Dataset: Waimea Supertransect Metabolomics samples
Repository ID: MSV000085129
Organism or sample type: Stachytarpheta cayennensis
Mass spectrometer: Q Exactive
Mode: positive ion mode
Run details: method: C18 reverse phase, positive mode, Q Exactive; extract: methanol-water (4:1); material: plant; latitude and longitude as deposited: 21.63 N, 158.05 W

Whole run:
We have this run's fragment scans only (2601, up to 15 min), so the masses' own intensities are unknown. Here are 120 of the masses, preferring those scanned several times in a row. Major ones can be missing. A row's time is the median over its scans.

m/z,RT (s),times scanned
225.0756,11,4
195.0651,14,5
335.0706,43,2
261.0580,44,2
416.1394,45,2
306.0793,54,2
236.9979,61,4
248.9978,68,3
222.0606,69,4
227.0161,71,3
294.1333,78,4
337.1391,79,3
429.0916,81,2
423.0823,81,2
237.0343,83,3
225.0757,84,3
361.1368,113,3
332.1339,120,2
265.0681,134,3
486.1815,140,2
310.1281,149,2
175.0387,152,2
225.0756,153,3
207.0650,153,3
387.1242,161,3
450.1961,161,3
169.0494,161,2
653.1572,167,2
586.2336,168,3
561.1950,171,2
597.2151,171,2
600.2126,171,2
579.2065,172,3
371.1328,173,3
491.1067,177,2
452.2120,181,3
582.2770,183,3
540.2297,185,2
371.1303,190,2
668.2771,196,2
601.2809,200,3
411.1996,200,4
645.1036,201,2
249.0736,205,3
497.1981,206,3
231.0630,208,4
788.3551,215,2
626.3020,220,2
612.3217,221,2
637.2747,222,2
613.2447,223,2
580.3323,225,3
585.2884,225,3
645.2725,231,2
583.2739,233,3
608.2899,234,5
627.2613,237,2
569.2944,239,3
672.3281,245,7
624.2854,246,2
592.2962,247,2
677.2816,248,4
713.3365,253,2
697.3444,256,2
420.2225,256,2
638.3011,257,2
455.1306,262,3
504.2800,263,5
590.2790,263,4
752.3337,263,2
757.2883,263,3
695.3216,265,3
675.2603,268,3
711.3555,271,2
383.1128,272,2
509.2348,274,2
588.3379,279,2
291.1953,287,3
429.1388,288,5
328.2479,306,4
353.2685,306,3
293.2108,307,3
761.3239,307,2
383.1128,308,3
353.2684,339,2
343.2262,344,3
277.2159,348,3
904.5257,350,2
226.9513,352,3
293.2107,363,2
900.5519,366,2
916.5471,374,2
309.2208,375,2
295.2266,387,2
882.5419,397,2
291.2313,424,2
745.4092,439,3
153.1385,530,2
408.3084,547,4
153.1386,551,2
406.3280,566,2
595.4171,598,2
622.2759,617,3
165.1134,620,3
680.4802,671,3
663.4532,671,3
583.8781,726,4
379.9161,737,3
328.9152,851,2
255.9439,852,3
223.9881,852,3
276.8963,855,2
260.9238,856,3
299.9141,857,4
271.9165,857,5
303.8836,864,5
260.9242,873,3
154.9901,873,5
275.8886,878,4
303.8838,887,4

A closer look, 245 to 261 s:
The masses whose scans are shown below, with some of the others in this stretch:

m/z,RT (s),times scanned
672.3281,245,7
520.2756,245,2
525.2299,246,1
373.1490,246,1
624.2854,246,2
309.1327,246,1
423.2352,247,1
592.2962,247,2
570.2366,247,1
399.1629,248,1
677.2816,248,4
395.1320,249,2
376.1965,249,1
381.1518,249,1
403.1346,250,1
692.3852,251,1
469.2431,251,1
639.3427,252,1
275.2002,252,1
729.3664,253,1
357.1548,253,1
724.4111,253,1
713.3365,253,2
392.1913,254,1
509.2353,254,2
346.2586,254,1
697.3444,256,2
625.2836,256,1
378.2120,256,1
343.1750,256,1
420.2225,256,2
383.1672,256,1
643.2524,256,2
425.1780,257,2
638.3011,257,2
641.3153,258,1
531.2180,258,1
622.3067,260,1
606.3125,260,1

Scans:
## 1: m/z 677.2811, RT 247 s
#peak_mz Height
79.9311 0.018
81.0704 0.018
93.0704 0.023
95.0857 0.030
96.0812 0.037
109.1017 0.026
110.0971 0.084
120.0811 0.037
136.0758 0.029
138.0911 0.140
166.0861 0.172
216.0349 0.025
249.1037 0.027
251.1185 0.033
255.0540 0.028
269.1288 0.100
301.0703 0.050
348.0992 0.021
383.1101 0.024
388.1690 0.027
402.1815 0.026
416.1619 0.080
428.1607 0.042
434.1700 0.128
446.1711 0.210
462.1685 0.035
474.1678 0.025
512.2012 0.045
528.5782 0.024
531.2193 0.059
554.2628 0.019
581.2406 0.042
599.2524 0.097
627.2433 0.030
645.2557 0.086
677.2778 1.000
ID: Losses from the precursor: CH4O to 645.2557. Small ions: 138.0911 C8H12NO+, 136.0758 C8H10NO+, 120.0811 C8H10N+, 109.1017 C8H13+, 96.0812 C6H10N+, 95.0857 C7H11+, 93.0704 C7H9+, 81.0704 C6H9+. Often a marker: 120.0811 (phenylalanine immonium); isomers are possible.

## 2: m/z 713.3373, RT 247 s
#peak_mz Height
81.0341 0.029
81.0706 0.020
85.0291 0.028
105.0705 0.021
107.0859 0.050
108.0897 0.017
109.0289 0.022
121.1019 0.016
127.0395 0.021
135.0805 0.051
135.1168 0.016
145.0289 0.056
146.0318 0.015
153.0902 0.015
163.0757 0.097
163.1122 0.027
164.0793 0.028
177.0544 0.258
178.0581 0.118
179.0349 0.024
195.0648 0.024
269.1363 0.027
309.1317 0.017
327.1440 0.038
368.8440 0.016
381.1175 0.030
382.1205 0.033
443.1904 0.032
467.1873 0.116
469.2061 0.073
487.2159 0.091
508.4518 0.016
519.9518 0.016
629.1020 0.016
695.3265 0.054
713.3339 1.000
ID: Losses from the precursor: H2O to 695.3265. Small ions: 163.1122 C11H15O+, 135.1168 C10H15+, 135.0805 C9H11O+, 127.0395 C6H7O3+, 109.0289 C6H5O2+, 107.0859 C8H11+, 81.0341 C5H5O+.

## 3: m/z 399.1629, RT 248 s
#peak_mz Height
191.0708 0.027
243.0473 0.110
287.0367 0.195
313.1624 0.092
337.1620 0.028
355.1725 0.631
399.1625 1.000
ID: Ion C17H28NaO9+, likely [M+Na]+ of C17H28O9; structure open.
Candidates for C17H28O9 [M+Na]+, with the chance of each:
  CCCCCCCCOC1=C(O)C(=O)OC1(C(=O)C(O)CO)C(O)CO (7%)
  C=CC(CCCCC)OC1OC(COC(=O)CC(=O)O)C(O)C(O)C1O (in silico) (7%)
  CCCCCCCCOC1=C(OC(=O)C(O)CO)C(C(O)CO)OC1=O (4%)
  not listed (82%)
Assigned peaks:
  191.0708 C11H11O3+
  243.0473 C8H12NaO7+
  313.1624 C14H26NaO6+ (loss of C3H2O3)
  337.1620 C16H26NaO6+ (loss of CH2O3)
  355.1725 C16H28NaO7+ (loss of CO2)
  399.1625 precursor

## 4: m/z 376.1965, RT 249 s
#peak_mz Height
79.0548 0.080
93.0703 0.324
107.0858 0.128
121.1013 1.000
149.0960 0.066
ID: Ion C17H30NO8+, likely [M+NH4]+ of C17H26O8; structure open.
Assigned peaks:
  79.0548 C6H7+
  93.0703 C7H9+
  107.0858 C8H11+
  121.1013 C9H13+
  149.0960 C10H13O+

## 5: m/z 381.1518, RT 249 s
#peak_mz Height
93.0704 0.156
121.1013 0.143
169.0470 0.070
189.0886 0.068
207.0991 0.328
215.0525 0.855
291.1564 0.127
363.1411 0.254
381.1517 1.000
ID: Elutes with scan 4, and together they fit one molecule, C17H26O8, as [M+NH4]+ there and [M+Na]+ here. The ion is then C17H26NaO8+.
Assigned peaks:
  93.0704 C7H9+
  121.1013 C9H13+
  169.0470 C6H10NaO4+
  189.0886 C10H14NaO2+
  207.0991 C10H16NaO3+
  215.0525 C7H12NaO6+
  291.1564 C15H24NaO4+ (loss of C2H2O4)
  363.1411 C17H24NaO7+ (loss of H2O)
  381.1517 precursor

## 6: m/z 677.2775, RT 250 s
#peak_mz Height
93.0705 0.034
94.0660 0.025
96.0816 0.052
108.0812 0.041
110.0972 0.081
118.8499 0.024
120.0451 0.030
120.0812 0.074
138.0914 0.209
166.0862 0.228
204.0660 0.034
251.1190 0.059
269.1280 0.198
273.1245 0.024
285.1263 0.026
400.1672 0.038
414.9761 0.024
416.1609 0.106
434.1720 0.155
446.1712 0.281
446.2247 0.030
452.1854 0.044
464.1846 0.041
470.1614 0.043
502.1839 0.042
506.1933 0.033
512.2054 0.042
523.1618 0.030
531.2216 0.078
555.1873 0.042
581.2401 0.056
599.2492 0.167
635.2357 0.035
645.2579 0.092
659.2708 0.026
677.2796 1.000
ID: Losses from the precursor: C6H10O4 to 531.2216. Small ions: 138.0914 C8H12NO+, 120.0812 C8H10N+, 108.0812 C7H10N+. Often a marker: 120.0812 (phenylalanine immonium); isomers are possible.

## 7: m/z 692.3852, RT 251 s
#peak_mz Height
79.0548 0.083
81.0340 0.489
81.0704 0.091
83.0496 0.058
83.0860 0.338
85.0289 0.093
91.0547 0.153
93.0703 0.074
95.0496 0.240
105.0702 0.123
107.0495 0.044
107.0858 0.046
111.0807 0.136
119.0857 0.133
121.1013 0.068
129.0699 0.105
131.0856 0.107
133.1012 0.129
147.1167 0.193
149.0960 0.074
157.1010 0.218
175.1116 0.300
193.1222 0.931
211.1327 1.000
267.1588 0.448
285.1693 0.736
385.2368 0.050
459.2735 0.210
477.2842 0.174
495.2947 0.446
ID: Likely the lipid MGDG 24:4;O4 (C33H54O14, [M+NH4]+).
Assigned peaks:
  79.0548 C6H7+
  81.0340 C5H5O+
  81.0704 C6H9+
  83.0496 C5H7O+
  83.0860 C6H11+
  85.0289 C4H5O2+
  91.0547 C7H7+
  93.0703 C7H9+
  95.0496 C6H7O+
  105.0702 C8H9+
  107.0495 C7H7O+
  107.0858 C8H11+
  111.0807 C7H11O+
  119.0857 C9H11+
  121.1013 C9H13+
  129.0699 C10H9+
  131.0856 C10H11+
  133.1012 C10H13+
  147.1167 C11H15+
  149.0960 C10H13O+
  157.1010 C12H13+
  175.1116 C12H15O+
  193.1222 C12H17O2+
  211.1327 C12H19O3+
  267.1588 C15H23O4+
  285.1693 C15H25O5+
  495.2947 C27H43O8+

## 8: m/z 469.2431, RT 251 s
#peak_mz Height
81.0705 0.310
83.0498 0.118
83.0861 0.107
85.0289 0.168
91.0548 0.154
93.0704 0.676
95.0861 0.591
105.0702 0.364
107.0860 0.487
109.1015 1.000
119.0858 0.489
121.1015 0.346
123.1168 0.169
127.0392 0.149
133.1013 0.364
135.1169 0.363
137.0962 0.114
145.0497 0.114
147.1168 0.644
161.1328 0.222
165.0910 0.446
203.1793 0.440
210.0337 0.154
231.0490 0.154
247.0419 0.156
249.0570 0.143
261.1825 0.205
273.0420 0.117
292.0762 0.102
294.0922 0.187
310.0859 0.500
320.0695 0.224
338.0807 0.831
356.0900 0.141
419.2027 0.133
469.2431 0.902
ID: Tentative composition C24H37O9+. This ion alone may not settle the call.
Assigned peaks:
  81.0705 C6H9+
  83.0498 C5H7O+
  83.0861 C6H11+
  85.0289 C4H5O2+
  91.0548 C7H7+
  93.0704 C7H9+
  95.0861 C7H11+
  105.0702 C8H9+
  107.0860 C8H11+
  109.1015 C8H13+
  119.0858 C9H11+
  121.1015 C9H13+
  123.1168 C9H15+
  127.0392 C6H7O3+
  133.1013 C10H13+
  135.1169 C10H15+
  137.0962 C9H13O+
  145.0497 C6H9O4+
  147.1168 C11H15+
  161.1328 C12H17+
  165.0910 C10H13O2+
  203.1793 C15H23+
  469.2431 precursor

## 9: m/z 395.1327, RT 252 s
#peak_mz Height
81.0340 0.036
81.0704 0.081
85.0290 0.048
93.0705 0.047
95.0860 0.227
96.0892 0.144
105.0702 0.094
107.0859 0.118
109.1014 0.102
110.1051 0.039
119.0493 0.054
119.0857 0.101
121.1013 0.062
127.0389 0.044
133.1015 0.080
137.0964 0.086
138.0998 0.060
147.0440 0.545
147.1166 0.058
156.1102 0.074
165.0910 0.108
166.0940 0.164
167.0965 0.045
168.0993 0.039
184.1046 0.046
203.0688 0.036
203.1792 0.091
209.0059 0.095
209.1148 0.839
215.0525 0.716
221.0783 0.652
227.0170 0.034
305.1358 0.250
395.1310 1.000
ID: Ion C17H24NaO9+, likely [M+Na]+ of C17H24O9; structure open.
Assigned peaks:
  81.0340 C5H5O+
  81.0704 C6H9+
  85.0290 C4H5O2+
  93.0705 C7H9+
  95.0860 C7H11+
  105.0702 C8H9+
  107.0859 C8H11+
  109.1014 C8H13+
  119.0493 C8H7O+
  119.0857 C9H11+
  121.1013 C9H13+
  127.0389 C6H7O3+
  133.1015 C10H13+
  137.0964 C9H13O+
  147.0440 C9H7O2+
  147.1166 C11H15+
  165.0910 C10H13O2+
  203.0688 C10H12NaO3+
  209.0059 C7H6NaO6+
  209.1148 C10H18NaO3+
  215.0525 C7H12NaO6+
  221.0783 C10H14NaO4+
  227.0170 C7H8NaO7+
  305.1358 C15H22NaO5+ (loss of C2H2O4)
  395.1310 precursor

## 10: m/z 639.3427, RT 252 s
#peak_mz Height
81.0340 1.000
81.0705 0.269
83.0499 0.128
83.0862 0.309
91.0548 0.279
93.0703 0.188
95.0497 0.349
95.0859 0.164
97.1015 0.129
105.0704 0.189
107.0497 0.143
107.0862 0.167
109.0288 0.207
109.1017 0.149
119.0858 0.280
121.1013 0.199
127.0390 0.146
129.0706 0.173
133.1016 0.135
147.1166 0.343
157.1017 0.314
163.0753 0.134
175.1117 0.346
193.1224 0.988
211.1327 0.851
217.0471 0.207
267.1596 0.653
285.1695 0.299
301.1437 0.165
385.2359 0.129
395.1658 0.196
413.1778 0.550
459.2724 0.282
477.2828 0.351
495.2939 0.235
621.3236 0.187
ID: Small ions: 157.1017 C12H13+, 147.1166 C11H15+, 133.1016 C10H13+, 127.0390 C6H7O3+, 121.1013 C9H13+, 119.0858 C9H11+, 109.1017 C8H13+, 109.0288 C6H5O2+, 107.0497 C7H7O+, 105.0704 C8H9+, 97.1015 C7H13+, 95.0859 C7H11+, 95.0497 C6H7O+, 93.0703 C7H9+, 91.0548 C7H7+, 81.0340 C5H5O+. Often a marker: 91.0548 (benzyl or tropylium); isomers are possible.

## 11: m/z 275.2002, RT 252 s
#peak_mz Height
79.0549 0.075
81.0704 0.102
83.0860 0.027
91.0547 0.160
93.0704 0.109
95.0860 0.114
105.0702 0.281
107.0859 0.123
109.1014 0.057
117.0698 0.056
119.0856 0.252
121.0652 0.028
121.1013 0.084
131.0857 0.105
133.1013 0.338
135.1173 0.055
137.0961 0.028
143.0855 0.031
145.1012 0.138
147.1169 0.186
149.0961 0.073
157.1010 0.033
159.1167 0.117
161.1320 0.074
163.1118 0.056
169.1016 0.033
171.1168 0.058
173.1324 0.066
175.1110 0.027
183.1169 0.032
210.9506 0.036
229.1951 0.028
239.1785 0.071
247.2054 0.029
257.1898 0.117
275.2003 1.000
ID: Ion formula C18H27O2+; adduct and structure open. Likely class: Fatty Acyls.
Assigned peaks:
  79.0549 C6H7+
  81.0704 C6H9+
  83.0860 C6H11+
  91.0547 C7H7+
  93.0704 C7H9+
  95.0860 C7H11+
  105.0702 C8H9+
  107.0859 C8H11+
  109.1014 C8H13+
  117.0698 C9H9+
  119.0856 C9H11+
  121.0652 C8H9O+
  121.1013 C9H13+
  131.0857 C10H11+
  133.1013 C10H13+
  135.1173 C10H15+
  137.0961 C9H13O+
  143.0855 C11H11+
  145.1012 C11H13+
  147.1169 C11H15+
  149.0961 C10H13O+
  157.1010 C12H13+
  159.1167 C12H15+
  161.1320 C12H17+
  163.1118 C11H15O+
  171.1168 C13H15+
  173.1324 C13H17+
  175.1110 C12H15O+
  229.1951 C17H25+ (loss of CH2O2)
  247.2054 C17H27O+ (loss of CO)
  257.1898 C18H25O+ (loss of H2O)
  275.2003 precursor

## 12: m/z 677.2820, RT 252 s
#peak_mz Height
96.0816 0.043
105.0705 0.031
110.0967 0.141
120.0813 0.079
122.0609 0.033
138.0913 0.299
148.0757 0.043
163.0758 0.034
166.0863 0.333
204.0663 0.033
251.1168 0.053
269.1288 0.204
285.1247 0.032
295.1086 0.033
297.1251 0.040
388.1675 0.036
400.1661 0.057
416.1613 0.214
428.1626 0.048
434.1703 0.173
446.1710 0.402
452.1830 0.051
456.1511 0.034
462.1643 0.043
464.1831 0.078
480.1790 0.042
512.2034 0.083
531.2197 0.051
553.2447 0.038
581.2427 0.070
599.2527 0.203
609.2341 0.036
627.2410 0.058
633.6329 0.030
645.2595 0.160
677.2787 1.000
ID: Ion C35H41N4O10+, likely [M+H]+ of C35H40N4O10; structure open. Likely class: Tetrapyrroles and derivatives. This scan alone may not settle the call.
Candidates for C35H40N4O10 [M+H]+, with the chance of each:
  COC(=O)C1C(=O)c2c([nH]c(Cc3[nH]c(C=O)c(C)c3CCO)c2C)C1=C1N=C(C=C2NC(=O)C(C(O)CO)=C2C)C(C)C1CCC(=O)O (in silico) (12%)
  not listed (88%)
Assigned peaks:
  96.0816 C6H10N+
  105.0705 C8H9+
  110.0967 C7H12N+
  120.0813 C8H10N+
  122.0609 C7H8NO+
  138.0913 C8H12NO+
  148.0757 C9H10NO+
  163.0758 C10H11O2+
  166.0863 C9H12NO2+
  204.0663 C11H10NO3+
  269.1288 C16H17N2O2+
  285.1247 C16H17N2O3+
  295.1086 C17H15N2O3+
  400.1661 C24H22N3O3+
  416.1613 C24H22N3O4+
  428.1626 C27H24O5+•
  434.1703 C24H24N3O5+
  446.1710 C25H24N3O5+
  452.1830 C24H26N3O6+
  462.1643 C22H26N2O9+•
  464.1831 C25H26N3O6+
  512.2034 C26H30N3O8+
  609.2341 C34H33N4O7+
  677.2787 precursor

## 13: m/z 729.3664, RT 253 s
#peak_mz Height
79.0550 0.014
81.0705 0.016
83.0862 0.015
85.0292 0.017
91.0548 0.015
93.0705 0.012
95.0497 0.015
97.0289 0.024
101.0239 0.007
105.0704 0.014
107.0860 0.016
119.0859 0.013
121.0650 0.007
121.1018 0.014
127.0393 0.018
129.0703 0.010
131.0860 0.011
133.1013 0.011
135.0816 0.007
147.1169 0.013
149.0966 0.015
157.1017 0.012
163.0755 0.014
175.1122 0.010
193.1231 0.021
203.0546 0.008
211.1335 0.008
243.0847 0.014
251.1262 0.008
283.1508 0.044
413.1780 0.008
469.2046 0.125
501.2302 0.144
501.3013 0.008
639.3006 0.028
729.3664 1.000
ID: Tentative composition C34H58NaO15+.
Assigned peaks:
  79.0550 C6H7+
  81.0705 C6H9+
  83.0862 C6H11+
  85.0292 C4H5O2+
  91.0548 C7H7+
  93.0705 C7H9+
  95.0497 C6H7O+
  97.0289 C5H5O2+
  101.0239 C4H5O3+
  105.0704 C8H9+
  107.0860 C8H11+
  119.0859 C9H11+
  121.0650 C8H9O+
  121.1018 C9H13+
  127.0393 C6H7O3+
  129.0703 C10H9+
  131.0860 C10H11+
  133.1013 C10H13+
  135.0816 C9H11O+
  147.1169 C11H15+
  149.0966 C10H13O+
  157.1017 C12H13+
  163.0755 C10H11O2+
  175.1122 C12H15O+
  193.1231 C12H17O2+
  203.0546 C8H11O6+
  211.1335 C12H19O3+
  243.0847 C9H16NaO6+
  251.1262 C12H20NaO4+
  413.1780 C18H30NaO9+
  469.2046 C21H34NaO10+
  501.2302 C22H38NaO11+
  729.3664 precursor

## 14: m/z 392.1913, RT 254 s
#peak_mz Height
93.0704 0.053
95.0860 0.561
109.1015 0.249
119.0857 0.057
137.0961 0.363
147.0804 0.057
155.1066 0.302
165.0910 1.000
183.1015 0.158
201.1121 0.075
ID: Ion C17H30NO9+, likely [M+NH4]+ of C17H26O9; structure open.
Assigned peaks:
  93.0704 C7H9+
  95.0860 C7H11+
  109.1015 C8H13+
  119.0857 C9H11+
  137.0961 C9H13O+
  147.0804 C10H11O+
  155.1066 C9H15O2+
  165.0910 C10H13O2+
  183.1015 C10H15O3+
  201.1121 C10H17O4+

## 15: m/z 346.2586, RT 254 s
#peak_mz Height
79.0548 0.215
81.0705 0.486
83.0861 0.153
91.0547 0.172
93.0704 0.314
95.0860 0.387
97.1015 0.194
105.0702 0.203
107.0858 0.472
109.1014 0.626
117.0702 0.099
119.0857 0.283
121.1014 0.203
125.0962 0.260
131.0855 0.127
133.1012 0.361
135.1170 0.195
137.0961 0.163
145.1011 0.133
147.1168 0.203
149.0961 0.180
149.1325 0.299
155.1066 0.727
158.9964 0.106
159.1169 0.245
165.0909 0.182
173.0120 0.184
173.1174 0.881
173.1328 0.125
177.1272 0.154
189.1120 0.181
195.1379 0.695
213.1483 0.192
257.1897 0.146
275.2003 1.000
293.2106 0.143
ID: Ion C18H36NO5+, likely [M+NH4]+ of C18H32O5; structure open. Likely class: Fatty Acyls.
Assigned peaks:
  79.0548 C6H7+
  81.0705 C6H9+
  83.0861 C6H11+
  91.0547 C7H7+
  93.0704 C7H9+
  95.0860 C7H11+
  97.1015 C7H13+
  105.0702 C8H9+
  107.0858 C8H11+
  109.1014 C8H13+
  117.0702 C9H9+
  119.0857 C9H11+
  121.1014 C9H13+
  125.0962 C8H13O+
  131.0855 C10H11+
  133.1012 C10H13+
  135.1170 C10H15+
  137.0961 C9H13O+
  145.1011 C11H13+
  147.1168 C11H15+
  149.0961 C10H13O+
  149.1325 C11H17+
  155.1066 C9H15O2+
  159.1169 C12H15+
  165.0909 C10H13O2+
  173.1174 C9H17O3+
  173.1328 C13H17+
  177.1272 C12H17O+
  189.1120 C9H17O4+
  213.1483 C12H21O3+
  257.1897 C18H25O+
  275.2003 C18H27O2+
  293.2106 C18H29O3+ (loss of 2 H2O + NH3)

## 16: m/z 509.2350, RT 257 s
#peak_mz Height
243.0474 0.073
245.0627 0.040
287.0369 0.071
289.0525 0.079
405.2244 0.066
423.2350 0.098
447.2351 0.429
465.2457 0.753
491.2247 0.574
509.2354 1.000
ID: Ion C24H38NaO10+, likely [M+Na]+ of C24H38O10; structure open.
Assigned peaks:
  243.0474 C8H12NaO7+
  245.0627 C8H14NaO7+
  287.0369 C9H12NaO9+
  289.0525 C9H14NaO9+
  405.2244 C21H34NaO6+
  423.2350 C21H36NaO7+ (loss of C3H2O3)
  447.2351 C23H36NaO7+ (loss of CH2O3)
  465.2457 C23H38NaO8+ (loss of CO2)
  491.2247 C24H36NaO9+ (loss of H2O)
  509.2354 precursor

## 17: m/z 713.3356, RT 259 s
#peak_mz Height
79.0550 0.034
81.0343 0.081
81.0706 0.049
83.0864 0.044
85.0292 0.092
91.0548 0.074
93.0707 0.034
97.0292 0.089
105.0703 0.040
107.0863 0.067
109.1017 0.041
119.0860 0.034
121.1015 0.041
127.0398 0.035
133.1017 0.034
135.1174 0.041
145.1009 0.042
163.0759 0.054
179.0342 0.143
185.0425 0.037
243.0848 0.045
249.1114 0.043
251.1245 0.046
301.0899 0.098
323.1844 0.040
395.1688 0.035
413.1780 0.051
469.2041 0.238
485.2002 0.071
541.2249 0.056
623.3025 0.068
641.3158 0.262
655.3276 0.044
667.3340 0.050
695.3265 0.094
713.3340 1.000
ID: Ion C33H54NaO15+, likely [M+Na]+ of C33H54O15; structure open. This ion alone may not settle the call.
Assigned peaks:
  79.0550 C6H7+
  81.0343 C5H5O+
  81.0706 C6H9+
  83.0864 C6H11+
  85.0292 C4H5O2+
  91.0548 C7H7+
  93.0707 C7H9+
  97.0292 C5H5O2+
  105.0703 C8H9+
  107.0863 C8H11+
  109.1017 C8H13+
  119.0860 C9H11+
  121.1015 C9H13+
  127.0398 C6H7O3+
  133.1017 C10H13+
  135.1174 C10H15+
  145.1009 C11H13+
  163.0759 C10H11O2+
  179.0342 C9H7O4+
  185.0425 C6H10NaO5+
  243.0848 C9H16NaO6+
  301.0899 C11H18NaO8+
  395.1688 C18H28NaO8+
  413.1780 C18H30NaO9+
  469.2041 C21H34NaO10+
  485.2002 C21H34NaO11+
  541.2249 C24H38NaO12+
  695.3265 C33H52NaO14+ (loss of H2O)
  713.3340 precursor

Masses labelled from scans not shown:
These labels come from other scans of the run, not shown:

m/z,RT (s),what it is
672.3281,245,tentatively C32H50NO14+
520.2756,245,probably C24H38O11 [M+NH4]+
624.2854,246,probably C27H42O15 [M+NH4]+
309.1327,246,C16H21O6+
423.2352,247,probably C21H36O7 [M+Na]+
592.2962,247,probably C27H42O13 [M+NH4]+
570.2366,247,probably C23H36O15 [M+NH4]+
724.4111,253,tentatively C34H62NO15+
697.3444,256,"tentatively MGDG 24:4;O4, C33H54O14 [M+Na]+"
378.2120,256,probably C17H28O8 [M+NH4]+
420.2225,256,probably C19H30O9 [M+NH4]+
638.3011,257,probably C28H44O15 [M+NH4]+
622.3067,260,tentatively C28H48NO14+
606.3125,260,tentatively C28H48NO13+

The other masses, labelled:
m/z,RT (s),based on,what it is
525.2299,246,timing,probably [M+Na]+ of the molecule that gives 520.2756 (C24H38O11)
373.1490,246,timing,probably [M+H]+ of the molecule that gives 395.1320 (C17H24O9)
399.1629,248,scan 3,probably C17H28O9 [M+Na]+
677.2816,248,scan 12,probably C35H40N4O10 [M+H]+
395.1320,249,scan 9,probably C17H24O9 [M+Na]+
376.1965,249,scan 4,probably C17H26O8 [M+NH4]+
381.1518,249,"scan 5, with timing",probably [M+Na]+ of the molecule that gives 376.1965 (C17H26O8)
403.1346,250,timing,probably [M+2Na-H]+ of the molecule that gives 376.1965 (C17H26O8)
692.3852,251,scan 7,"likely MGDG 24:4;O4, C33H54O14 [M+NH4]+"
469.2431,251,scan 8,tentatively C24H37O9+
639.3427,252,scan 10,not assigned
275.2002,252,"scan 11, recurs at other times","C18H27O2+ (perhaps background, or a peak's tail)"
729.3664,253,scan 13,tentatively C34H58NaO15+
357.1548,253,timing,probably [M+H-H2O]+ of the molecule that gives 392.1913 (C17H26O9)
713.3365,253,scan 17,probably C33H54O15 [M+Na]+
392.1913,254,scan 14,probably C17H26O9 [M+NH4]+
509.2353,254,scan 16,probably C24H38O10 [M+Na]+
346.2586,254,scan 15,probably C18H32O5 [M+NH4]+
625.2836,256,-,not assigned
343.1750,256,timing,probably [M+H-H2O]+ of the molecule that gives 378.2120 (C17H28O8)
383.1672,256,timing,probably [M+Na]+ of the molecule that gives 378.2120 (C17H28O8)
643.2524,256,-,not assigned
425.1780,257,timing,probably [M+Na]+ of the molecule that gives 420.2225 (C19H30O9)
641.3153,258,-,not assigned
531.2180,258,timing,probably [M+2Na-H]+ of the molecule that gives 509.2353 (C24H38O10)

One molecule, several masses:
- At 245 s, 2 masses probably come from one molecule, C24H38O11: 520.2756 [M+NH4]+ and 525.2299 [M+Na]+.
- At 249 s, 2 masses probably come from one molecule, C17H24O9: 395.1320 [M+Na]+ and 373.1490 [M+H]+.
- At 249 s, 3 masses probably come from one molecule, C17H26O8: 376.1965 [M+NH4]+, 381.1518 [M+Na]+ and 403.1346 [M+2Na-H]+.
- At 254 s, 2 masses probably come from one molecule, C17H26O9: 392.1913 [M+NH4]+ and 357.1548 [M+H-H2O]+.
- At 254 s, 2 masses probably come from one molecule, C24H38O10: 509.2353 [M+Na]+ and 531.2180 [M+2Na-H]+.
- At 256 s, 3 masses probably come from one molecule, C17H28O8: 378.2120 [M+NH4]+, 383.1672 [M+Na]+ and 343.1750 [M+H-H2O]+.
- At 256 s, 2 masses probably come from one molecule, C19H30O9: 420.2225 [M+NH4]+ and 425.1780 [M+Na]+.